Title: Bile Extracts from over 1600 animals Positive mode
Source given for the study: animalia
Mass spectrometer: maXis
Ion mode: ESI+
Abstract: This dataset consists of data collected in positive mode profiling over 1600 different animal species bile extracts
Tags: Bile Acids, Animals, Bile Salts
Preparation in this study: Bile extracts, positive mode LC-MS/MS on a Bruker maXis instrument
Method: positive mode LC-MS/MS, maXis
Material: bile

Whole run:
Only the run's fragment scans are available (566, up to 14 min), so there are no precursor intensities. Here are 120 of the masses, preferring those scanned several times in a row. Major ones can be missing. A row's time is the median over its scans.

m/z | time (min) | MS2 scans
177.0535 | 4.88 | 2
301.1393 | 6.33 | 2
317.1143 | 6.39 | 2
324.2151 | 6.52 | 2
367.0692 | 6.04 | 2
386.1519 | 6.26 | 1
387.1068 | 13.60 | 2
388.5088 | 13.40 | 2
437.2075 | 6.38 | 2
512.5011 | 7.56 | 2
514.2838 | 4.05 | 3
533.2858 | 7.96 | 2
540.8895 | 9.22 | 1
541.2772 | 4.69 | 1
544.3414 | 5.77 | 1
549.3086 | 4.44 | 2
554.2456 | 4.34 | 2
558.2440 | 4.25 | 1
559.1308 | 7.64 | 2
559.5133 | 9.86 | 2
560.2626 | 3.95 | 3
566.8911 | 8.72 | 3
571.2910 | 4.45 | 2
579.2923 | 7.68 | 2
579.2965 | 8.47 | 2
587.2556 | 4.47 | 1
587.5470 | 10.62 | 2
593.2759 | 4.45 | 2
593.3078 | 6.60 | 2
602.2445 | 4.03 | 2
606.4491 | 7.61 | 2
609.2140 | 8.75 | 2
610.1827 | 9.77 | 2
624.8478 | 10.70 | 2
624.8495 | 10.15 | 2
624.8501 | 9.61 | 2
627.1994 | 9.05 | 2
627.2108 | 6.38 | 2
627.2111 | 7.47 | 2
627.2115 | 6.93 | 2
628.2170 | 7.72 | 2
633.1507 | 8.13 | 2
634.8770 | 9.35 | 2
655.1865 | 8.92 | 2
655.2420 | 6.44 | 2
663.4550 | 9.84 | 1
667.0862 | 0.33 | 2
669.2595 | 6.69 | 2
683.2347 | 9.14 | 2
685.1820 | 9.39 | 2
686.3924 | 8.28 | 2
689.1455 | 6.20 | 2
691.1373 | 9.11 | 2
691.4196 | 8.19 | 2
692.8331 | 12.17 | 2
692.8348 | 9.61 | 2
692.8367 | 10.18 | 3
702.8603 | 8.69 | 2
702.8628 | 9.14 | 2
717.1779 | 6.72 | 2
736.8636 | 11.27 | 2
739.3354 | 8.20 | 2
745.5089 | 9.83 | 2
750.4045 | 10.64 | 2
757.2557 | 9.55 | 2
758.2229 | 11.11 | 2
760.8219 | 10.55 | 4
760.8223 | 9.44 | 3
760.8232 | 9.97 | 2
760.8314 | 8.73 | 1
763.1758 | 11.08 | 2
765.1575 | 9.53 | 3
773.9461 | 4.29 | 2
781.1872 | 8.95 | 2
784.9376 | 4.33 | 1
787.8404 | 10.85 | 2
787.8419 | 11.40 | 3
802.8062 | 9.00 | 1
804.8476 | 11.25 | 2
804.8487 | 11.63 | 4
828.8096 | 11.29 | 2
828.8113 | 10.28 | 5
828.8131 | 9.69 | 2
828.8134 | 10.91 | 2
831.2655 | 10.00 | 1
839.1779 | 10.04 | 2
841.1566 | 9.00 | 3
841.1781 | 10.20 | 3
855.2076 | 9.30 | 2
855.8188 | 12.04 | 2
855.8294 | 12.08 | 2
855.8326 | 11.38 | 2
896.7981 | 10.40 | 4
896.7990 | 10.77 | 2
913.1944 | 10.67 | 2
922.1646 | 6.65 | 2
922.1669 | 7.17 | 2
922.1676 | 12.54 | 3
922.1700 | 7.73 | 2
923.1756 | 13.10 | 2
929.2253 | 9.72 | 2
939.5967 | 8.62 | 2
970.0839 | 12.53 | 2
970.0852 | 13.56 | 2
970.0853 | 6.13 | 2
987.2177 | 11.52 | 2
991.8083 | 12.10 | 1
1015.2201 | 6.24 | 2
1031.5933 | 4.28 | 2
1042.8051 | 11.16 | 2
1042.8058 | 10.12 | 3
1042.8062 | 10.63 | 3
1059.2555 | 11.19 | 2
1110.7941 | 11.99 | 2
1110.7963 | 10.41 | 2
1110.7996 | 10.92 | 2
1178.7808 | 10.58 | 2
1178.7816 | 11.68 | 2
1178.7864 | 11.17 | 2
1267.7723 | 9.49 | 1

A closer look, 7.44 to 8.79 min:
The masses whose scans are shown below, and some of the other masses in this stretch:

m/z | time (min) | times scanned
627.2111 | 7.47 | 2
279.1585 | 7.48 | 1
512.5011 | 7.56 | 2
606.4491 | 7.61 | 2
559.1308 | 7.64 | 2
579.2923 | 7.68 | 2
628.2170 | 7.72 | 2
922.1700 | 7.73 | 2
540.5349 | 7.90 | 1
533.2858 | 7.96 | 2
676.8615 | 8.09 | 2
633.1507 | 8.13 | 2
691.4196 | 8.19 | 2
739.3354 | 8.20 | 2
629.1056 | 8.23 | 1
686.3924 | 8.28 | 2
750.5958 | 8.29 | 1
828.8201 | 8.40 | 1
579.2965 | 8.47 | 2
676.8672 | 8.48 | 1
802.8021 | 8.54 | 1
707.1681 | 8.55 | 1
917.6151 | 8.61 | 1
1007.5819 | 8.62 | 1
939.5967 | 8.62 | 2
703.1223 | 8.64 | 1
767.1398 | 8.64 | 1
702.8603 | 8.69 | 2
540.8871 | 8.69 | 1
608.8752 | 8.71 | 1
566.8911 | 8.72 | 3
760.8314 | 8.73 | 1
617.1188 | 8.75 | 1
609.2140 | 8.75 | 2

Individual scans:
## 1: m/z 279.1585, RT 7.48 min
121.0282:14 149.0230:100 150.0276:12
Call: Ion C16H23O4+, likely [M+H]+ of C16H22O4; structure open. Confidence 0.99. Likely class: Benzene and substituted derivatives.
Annotated peaks:
  121.0282 C7H5O2+ (loss of C9H18O2)
  149.0230 C8H5O3+ (loss of C8H18O)

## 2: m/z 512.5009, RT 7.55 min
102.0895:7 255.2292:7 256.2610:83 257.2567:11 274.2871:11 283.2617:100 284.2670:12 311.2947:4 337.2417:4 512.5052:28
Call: Ion formula C32H66NO3+; adduct and structure open. A better scan would help confirm this. Confidence 0.96.
Annotated peaks:
  255.2292 C16H31O2+
  256.2610 C16H34NO+
  283.2617 C18H35O2+
  311.2947 C20H39O2+
  512.5052 C32H66NO3+ precursor

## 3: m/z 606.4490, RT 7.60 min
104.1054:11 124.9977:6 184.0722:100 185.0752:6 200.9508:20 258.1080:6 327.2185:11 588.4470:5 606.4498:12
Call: LPC 24:1, C32H64NO7P, [M+H]+; lysophosphatidylcholine by its class-specific fragments.
Annotated peaks:
  104.1054 C5H14NO+
  184.0722 C5H15NO4P+
  258.1080 C8H21NO6P+
  606.4498 C32H65NO7P+ precursor

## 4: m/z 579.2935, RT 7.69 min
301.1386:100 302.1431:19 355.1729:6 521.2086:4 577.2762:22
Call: Ion formula C32H44NaO8+; adduct and structure open. Confidence 0.91.
Annotated peaks:
  301.1386 C16H22NaO4+

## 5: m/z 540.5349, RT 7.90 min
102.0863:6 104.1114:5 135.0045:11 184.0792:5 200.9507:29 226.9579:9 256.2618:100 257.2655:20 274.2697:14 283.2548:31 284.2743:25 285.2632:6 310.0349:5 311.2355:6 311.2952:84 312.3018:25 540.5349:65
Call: Ion formula probably C34H70NO3+. Confidence 0.77.
Annotated peaks:
  256.2618 C16H34NO+
  311.2952 C20H39O2+
  540.5349 C34H70NO3+ precursor

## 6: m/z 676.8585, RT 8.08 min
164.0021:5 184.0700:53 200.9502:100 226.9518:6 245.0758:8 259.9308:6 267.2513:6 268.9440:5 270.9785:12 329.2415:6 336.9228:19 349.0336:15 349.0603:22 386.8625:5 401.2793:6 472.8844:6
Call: Likely inorganic or metal-containing ion. A better scan would help confirm this. Confidence 0.78.

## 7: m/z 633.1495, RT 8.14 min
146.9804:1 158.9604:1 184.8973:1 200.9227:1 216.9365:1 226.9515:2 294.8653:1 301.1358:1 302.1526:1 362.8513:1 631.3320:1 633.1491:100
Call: Likely siloxane background ion. A better scan would help confirm this. Confidence 0.93.

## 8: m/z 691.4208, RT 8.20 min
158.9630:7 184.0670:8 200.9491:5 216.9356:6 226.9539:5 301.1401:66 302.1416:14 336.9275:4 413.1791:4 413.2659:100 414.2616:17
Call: Ion C40H60NaO8+, likely [M+Na]+ of C40H60O8; structure open. A better scan would help confirm this. Confidence 0.77.

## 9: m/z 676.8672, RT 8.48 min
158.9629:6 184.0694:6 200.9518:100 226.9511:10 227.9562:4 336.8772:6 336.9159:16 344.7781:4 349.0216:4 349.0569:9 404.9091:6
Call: Likely inorganic or metal-containing ion. Confidence 0.80.

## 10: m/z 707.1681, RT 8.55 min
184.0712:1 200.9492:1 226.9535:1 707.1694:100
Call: Likely siloxane background ion. A better scan would help confirm this. Confidence 0.93.

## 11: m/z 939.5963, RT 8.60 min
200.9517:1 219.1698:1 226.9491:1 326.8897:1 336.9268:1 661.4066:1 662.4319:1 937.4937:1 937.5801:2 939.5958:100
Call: Ion formula probably C51H88O13P+. A better scan would help confirm this.

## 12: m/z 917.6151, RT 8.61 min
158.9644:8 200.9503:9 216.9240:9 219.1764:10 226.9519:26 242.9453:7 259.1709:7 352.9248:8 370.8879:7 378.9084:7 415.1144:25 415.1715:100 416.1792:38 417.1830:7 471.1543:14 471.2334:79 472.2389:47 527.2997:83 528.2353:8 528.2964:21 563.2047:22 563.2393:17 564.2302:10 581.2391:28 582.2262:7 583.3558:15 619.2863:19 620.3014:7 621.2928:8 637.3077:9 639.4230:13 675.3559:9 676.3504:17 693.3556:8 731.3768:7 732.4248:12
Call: Ion formula probably C56H85O10+. Confidence 0.55.
Annotated peaks:
  259.1709 C17H23O2+
  471.1543 C32H23O4+
  527.2997 C31H43O7+
  581.2391 C32H37O10+
  619.2863 C36H43O9+
  639.4230 C39H59O7+
  675.3559 C40H51O9+
  693.3556 C40H53O10+
Possible structures for C56H84O10 [M+H]+ (probability):
  CC(C)(C)c1cc(CCC(=O)OCC(CO)(COC(=O)CCc2cc(C(C)(C)C)c(O)c(C(C)(C)C)c2)COC(=O)CCc2cc(C(C)(C)C)c(O)c(C(C)(C)C)c2)cc(C(C)(C)C)c1O, p=47%
  something else, p=53%

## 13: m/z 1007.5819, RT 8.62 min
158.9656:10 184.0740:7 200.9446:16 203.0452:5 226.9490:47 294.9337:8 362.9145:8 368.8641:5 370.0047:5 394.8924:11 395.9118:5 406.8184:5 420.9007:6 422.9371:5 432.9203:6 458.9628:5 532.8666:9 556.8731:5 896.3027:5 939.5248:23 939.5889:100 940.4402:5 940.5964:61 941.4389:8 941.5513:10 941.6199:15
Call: Ion formula probably C52H89NaO15P+. This ion alone may not settle the call. Confidence 0.61.

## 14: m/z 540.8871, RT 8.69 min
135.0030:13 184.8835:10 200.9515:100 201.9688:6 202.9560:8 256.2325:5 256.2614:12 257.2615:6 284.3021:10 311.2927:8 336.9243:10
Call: Likely inorganic or metal-containing ion. Confidence 0.80.

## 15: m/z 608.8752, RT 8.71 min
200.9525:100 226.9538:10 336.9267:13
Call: Likely inorganic or metal-containing ion. Confidence 0.80.

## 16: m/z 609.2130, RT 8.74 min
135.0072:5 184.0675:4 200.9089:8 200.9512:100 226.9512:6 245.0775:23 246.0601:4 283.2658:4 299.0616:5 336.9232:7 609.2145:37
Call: Likely siloxane background ion. A better scan would help confirm this. Confidence 0.93.

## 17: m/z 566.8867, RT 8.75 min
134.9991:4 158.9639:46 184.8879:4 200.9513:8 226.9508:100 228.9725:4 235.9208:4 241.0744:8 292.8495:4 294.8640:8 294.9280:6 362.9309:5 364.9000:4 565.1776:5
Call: Likely salt cluster ion. Confidence 0.53.

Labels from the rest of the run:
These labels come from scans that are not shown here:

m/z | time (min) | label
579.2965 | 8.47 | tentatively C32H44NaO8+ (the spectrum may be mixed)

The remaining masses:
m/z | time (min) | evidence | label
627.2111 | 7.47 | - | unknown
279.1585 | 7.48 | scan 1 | probably C16H22O4 [M+H]+
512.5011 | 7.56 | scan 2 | probably C32H66NO3+
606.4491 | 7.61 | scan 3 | LPC 24:1, C32H64NO7P [M+H]+
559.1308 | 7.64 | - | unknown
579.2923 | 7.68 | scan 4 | C32H44NaO8+
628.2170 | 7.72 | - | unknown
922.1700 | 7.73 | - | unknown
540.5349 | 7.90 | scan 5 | tentatively C34H70NO3+
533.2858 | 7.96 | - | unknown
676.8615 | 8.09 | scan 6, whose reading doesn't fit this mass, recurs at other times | unknown (perhaps background, or a peak's tail)
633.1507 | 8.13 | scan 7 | probably a siloxane background ion
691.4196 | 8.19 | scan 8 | probably C40H60O8 [M+Na]+
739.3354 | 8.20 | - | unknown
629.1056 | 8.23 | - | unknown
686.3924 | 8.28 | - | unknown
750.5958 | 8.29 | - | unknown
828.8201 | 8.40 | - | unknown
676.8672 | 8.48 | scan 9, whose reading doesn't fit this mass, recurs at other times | unknown (perhaps background, or a peak's tail)
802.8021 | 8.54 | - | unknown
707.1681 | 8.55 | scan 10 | probably a siloxane background ion
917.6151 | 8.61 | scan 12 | tentatively C56H85O10+
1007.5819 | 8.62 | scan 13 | tentatively C52H89NaO15P+
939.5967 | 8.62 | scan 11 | tentatively C51H88O13P+
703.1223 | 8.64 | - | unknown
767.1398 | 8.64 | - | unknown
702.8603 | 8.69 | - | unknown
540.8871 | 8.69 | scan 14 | probably an inorganic or metal-containing ion
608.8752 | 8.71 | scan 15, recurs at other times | probably an inorganic or metal-containing ion (perhaps background, or a peak's tail)
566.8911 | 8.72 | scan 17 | probably a salt cluster ion
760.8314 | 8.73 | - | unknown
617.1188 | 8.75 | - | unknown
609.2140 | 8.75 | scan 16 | probably a siloxane background ion